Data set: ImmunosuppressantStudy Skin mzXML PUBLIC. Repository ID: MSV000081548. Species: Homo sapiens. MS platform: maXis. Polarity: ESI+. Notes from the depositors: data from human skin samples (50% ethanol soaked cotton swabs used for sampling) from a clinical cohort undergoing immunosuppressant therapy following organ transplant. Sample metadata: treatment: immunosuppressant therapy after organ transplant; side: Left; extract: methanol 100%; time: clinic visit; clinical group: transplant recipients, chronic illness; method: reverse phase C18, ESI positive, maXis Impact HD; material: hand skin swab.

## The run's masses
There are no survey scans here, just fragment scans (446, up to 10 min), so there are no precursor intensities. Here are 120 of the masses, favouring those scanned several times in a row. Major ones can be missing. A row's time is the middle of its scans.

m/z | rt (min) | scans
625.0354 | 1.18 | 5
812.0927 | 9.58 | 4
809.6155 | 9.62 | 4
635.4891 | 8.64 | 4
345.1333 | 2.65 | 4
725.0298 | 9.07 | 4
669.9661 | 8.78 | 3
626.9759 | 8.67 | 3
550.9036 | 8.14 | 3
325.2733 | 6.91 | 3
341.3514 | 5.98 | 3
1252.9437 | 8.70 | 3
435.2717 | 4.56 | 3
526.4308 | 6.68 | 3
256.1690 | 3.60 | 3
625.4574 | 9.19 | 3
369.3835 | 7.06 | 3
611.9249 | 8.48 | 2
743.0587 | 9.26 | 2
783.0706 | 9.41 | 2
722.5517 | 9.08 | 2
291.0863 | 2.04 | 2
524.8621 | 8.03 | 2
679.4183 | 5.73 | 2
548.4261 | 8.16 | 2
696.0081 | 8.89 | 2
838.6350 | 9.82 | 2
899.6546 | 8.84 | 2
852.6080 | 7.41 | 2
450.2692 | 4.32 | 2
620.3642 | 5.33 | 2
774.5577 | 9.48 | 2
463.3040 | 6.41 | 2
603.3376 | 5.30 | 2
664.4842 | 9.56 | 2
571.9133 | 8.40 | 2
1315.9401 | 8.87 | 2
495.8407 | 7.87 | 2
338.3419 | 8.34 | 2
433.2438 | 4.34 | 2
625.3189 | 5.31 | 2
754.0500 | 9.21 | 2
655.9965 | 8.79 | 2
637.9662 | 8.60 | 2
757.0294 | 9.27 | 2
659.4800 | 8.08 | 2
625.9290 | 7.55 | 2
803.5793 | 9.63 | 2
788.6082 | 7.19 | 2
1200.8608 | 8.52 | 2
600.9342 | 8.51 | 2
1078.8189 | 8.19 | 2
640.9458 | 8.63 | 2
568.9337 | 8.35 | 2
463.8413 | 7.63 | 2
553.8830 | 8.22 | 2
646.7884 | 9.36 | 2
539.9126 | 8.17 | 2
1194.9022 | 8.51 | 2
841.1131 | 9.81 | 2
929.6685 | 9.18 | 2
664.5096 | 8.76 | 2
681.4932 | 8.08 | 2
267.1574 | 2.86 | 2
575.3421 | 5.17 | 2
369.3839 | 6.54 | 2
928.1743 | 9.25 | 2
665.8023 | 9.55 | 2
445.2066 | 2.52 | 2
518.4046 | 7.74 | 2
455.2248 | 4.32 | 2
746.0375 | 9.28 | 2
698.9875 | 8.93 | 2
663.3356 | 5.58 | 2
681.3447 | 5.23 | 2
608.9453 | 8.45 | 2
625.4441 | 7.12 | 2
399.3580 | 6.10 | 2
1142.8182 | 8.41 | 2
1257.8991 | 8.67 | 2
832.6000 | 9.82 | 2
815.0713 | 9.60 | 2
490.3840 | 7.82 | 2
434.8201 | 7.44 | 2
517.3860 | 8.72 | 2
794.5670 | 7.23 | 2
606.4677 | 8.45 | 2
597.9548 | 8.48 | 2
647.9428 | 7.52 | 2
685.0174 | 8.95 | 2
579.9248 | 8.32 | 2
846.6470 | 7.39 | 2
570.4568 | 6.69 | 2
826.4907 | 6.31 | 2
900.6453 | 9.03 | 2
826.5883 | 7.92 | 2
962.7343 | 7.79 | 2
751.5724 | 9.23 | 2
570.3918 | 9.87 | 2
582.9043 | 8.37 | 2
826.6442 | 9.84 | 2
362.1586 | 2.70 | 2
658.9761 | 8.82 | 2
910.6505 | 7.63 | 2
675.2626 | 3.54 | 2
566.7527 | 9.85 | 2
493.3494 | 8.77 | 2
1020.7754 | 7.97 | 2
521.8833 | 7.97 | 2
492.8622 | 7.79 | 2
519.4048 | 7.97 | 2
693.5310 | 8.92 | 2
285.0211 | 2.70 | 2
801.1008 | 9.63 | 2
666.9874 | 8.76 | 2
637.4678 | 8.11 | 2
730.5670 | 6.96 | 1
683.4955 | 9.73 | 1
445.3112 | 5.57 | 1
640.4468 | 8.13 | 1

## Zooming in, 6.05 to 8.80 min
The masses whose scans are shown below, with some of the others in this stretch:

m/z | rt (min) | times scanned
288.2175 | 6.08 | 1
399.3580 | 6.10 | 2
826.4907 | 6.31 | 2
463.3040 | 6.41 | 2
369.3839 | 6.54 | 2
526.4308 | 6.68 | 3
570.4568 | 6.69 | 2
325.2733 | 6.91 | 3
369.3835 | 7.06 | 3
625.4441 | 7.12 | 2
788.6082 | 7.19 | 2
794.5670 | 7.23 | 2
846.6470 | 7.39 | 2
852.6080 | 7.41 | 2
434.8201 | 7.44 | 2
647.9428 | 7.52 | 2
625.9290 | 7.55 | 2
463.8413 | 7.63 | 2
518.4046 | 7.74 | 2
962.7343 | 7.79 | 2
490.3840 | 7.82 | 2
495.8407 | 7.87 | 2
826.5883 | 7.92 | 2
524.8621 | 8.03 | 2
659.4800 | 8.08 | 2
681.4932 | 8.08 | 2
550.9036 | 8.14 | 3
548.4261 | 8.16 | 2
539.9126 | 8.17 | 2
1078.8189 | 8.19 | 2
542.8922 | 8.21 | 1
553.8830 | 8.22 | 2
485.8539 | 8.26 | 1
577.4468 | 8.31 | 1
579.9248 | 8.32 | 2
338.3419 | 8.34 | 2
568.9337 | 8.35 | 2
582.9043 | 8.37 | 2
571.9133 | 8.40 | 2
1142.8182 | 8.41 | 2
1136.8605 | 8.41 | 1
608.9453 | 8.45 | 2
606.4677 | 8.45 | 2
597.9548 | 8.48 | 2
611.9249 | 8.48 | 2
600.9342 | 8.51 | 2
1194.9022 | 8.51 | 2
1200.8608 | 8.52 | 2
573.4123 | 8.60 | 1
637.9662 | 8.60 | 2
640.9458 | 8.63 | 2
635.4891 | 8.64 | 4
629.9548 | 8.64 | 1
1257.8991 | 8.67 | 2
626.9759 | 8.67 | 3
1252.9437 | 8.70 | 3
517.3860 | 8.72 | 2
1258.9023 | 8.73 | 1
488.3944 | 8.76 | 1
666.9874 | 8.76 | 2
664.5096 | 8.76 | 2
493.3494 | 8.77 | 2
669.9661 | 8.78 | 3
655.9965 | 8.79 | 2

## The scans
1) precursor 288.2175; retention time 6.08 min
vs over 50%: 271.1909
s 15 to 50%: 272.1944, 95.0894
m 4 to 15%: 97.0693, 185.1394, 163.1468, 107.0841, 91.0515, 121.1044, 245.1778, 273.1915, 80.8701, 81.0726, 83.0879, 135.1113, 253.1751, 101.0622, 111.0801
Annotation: Best ion formula, uncertain: C15H30NO4+.
Assigned peaks:
111.0801 C7H11O+
271.1909 C15H27O4+

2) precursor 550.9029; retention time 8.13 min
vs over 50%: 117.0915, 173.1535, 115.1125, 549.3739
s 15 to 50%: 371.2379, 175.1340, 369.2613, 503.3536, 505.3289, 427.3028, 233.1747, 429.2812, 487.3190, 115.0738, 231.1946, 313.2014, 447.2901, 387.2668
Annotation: Low-mass fragments fit 117.0915 C6H13O2+, 115.1125 C7H15O+.

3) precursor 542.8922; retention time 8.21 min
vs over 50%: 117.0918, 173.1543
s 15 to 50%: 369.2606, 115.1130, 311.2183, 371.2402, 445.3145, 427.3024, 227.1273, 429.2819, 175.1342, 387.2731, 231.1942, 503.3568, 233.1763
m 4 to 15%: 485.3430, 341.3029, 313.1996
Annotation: Low-mass fragments fit 173.1543 C10H21O2+, 117.0918 C6H13O2+.

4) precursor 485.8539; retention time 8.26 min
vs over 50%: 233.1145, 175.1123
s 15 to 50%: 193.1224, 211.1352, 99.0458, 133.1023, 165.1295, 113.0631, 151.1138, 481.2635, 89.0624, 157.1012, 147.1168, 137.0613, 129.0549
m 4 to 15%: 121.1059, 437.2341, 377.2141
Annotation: Low-mass fragments fit 157.1012 C12H13+, 147.1168 C11H15+.

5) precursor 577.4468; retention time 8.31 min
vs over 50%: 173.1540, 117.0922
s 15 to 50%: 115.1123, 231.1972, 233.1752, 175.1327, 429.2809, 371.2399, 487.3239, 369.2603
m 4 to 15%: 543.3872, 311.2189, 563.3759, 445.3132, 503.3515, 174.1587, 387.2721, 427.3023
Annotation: Best ion formula, uncertain: C35H61O6+. A better scan would help confirm this.

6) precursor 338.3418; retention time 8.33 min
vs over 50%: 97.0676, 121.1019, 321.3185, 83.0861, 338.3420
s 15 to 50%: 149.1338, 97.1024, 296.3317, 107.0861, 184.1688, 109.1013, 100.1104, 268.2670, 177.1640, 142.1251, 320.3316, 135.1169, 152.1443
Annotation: Best ion formula, uncertain: C22H44NO+.

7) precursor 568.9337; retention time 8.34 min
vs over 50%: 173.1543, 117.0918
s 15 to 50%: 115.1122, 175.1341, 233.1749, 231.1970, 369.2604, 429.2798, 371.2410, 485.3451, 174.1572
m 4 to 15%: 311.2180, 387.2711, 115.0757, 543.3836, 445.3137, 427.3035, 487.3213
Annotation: Low-mass fragments fit 173.1543 C10H21O2+, 117.0918 C6H13O2+, 115.1122 C7H15O+, 115.0757 C6H11O2+.

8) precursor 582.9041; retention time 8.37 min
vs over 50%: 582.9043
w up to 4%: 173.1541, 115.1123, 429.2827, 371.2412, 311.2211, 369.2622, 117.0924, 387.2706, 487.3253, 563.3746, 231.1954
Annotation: Low-mass fragments fit 173.1541 C10H21O2+, 115.1123 C7H15O+.

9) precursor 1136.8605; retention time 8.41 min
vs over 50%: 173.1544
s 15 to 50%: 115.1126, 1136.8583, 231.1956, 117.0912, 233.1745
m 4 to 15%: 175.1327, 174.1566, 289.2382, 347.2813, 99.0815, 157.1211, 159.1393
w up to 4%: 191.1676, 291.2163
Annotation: Low-mass fragments fit 173.1544 C10H21O2+, 115.1126 C7H15O+.

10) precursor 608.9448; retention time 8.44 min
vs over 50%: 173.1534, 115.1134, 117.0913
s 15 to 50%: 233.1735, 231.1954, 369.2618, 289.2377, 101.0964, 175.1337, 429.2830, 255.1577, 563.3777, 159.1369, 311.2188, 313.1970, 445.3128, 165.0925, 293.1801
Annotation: Low-mass fragments fit 117.0913 C6H13O2+, 101.0964 C6H13O+.

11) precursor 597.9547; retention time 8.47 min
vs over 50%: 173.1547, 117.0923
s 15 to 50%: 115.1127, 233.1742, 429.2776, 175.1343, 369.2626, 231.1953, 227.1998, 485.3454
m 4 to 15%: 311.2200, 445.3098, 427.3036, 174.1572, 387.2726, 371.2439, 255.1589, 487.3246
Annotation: Low-mass fragments fit 173.1547 C10H21O2+, 115.1127 C7H15O+.

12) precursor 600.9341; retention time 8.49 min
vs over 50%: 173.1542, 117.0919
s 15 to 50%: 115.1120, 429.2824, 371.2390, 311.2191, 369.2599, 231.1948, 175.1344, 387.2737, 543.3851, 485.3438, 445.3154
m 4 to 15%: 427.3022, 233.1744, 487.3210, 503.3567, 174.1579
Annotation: Low-mass fragments fit 173.1542 C10H21O2+, 117.0919 C6H13O2+.

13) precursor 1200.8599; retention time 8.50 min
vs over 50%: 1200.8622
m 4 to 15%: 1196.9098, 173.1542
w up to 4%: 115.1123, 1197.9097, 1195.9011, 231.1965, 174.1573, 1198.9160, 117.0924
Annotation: Low-mass fragments fit 173.1542 C10H21O2+, 115.1123 C7H15O+.

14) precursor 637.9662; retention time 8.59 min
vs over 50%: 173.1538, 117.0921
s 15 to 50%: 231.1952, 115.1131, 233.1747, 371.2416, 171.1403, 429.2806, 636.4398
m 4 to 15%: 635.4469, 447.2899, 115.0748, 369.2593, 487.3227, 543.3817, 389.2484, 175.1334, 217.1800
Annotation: Low-mass fragments fit 117.0921 C6H13O2+.

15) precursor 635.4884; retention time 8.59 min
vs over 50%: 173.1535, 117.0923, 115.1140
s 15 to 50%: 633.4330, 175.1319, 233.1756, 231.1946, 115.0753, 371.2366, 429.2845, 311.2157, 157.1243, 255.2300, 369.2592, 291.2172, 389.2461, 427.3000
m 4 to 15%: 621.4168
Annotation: Best ion formula, uncertain: C38H67O7+. A better scan would help confirm this.

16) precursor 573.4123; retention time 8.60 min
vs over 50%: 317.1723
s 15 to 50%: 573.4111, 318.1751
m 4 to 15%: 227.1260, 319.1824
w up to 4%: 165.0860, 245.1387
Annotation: Ion C33H58NaO6+, likely [M+Na]+ of C33H58O6; structure open.
Assigned peaks:
227.1260 C10H20NaO4+
317.1723 C17H26NaO4+
573.4111 C33H58NaO6+ precursor

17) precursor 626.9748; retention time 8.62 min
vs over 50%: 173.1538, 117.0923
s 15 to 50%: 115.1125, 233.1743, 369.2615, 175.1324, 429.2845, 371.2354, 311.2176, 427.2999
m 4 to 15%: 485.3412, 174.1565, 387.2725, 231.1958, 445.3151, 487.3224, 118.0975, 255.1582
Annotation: Low-mass fragments fit 115.1125 C7H15O+.

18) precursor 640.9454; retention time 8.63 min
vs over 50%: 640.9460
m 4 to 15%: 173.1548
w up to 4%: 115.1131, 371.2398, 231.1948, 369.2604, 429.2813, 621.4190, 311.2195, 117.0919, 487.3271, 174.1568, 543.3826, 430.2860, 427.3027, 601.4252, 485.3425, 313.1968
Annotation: Low-mass fragments fit 173.1548 C10H21O2+, 117.0919 C6H13O2+.

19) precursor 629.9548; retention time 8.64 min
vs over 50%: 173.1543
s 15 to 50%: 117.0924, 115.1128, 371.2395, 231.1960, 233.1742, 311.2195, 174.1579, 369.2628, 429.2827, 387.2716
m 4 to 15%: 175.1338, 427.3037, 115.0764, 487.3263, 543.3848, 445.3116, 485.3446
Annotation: Low-mass fragments fit 173.1543 C10H21O2+, 115.1128 C7H15O+, 115.0764 C6H11O2+.

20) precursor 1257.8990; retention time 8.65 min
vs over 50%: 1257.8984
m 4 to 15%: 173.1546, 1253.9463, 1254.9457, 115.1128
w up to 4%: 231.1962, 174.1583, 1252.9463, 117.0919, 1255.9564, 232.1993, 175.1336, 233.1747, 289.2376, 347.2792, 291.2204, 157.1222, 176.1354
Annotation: Low-mass fragments fit 173.1546 C10H21O2+, 117.0919 C6H13O2+, 115.1128 C7H15O+.

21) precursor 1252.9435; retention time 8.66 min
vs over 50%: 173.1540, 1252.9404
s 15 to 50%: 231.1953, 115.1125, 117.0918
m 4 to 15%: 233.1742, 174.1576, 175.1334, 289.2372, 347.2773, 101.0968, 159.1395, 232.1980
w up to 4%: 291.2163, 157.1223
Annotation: Low-mass fragments fit 117.0918 C6H13O2+, 115.1125 C7H15O+.

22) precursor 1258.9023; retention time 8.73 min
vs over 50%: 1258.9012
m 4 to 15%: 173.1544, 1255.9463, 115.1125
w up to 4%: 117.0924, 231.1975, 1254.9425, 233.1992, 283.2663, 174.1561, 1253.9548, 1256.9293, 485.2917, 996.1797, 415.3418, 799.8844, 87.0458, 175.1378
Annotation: Low-mass fragments fit 173.1544 C10H21O2+, 115.1125 C7H15O+.

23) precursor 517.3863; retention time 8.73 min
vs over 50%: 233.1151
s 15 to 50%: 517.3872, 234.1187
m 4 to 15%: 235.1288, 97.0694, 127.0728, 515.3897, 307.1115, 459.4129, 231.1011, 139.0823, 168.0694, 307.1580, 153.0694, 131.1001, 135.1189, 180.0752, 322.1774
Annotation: Ion C30H54NaO5+, likely [M+Na]+ of C30H54O5; structure open. A better scan would help confirm this.
Assigned peaks:
127.0728 C5H12NaO2+
153.0694 C12H9+
233.1151 C12H18NaO3+
517.3872 C30H54NaO5+ precursor

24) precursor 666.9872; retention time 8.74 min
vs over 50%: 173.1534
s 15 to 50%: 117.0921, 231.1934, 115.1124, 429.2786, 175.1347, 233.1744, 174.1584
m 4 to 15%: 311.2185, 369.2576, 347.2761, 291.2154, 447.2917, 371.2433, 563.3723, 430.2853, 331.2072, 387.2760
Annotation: Low-mass fragments fit 117.0921 C6H13O2+, 115.1124 C7H15O+.

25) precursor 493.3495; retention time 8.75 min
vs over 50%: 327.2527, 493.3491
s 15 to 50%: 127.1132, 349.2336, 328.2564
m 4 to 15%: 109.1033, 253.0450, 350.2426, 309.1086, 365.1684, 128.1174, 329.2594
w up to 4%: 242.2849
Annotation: Best ion formula, uncertain: C27H50NaO6+.
Assigned peaks:
349.2336 C19H34NaO4+
493.3491 C27H50NaO6+ precursor

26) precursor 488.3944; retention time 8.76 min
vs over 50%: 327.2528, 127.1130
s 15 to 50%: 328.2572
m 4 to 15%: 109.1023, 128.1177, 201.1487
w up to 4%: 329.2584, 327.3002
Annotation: Best ion formula, uncertain: C27H54NO6+.
Assigned peaks:
201.1487 C11H21O3+
327.2528 C19H35O4+

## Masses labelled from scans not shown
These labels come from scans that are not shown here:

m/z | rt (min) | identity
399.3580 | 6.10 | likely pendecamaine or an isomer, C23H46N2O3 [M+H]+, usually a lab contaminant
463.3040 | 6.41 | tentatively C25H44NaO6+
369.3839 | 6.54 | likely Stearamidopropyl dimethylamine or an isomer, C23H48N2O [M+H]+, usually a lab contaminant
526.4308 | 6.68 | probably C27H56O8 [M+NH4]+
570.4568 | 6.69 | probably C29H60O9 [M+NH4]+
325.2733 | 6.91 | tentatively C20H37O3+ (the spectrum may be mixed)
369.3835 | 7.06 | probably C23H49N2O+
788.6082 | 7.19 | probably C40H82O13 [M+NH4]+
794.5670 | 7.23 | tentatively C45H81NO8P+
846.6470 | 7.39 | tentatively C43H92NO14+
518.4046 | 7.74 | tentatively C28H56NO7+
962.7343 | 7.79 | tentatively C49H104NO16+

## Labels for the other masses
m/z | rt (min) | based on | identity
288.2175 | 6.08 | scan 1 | tentatively C15H30NO4+
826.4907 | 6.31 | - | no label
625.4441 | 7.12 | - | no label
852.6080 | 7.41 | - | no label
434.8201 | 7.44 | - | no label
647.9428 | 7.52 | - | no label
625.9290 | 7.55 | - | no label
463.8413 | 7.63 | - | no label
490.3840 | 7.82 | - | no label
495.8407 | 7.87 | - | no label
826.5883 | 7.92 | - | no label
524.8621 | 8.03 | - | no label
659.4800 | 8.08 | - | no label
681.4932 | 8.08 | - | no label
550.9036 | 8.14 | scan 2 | no label
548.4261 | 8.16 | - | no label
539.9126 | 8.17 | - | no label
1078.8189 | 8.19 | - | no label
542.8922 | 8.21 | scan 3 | no label
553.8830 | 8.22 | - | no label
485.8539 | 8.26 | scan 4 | no label
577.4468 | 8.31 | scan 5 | tentatively C35H61O6+
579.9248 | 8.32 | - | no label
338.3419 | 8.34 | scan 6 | tentatively C22H44NO+
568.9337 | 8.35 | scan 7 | no label
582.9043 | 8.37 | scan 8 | no label
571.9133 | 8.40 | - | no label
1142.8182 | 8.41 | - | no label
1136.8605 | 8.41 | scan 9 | no label
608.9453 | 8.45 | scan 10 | no label
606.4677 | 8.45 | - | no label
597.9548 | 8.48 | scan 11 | no label
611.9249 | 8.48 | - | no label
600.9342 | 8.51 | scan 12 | no label
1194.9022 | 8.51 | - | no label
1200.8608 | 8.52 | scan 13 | no label
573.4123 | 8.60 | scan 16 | probably C33H58O6 [M+Na]+
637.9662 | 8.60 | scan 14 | no label
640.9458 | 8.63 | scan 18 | no label
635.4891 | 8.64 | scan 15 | tentatively C38H67O7+
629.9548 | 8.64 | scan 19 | no label
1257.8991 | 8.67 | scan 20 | no label
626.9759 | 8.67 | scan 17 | no label
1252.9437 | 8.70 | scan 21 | no label
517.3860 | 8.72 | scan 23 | probably C30H54O5 [M+Na]+
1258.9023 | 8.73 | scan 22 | no label
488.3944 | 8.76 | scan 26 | tentatively C27H54NO6+
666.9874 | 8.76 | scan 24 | no label
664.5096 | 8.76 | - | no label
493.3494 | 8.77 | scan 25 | tentatively C27H50NaO6+
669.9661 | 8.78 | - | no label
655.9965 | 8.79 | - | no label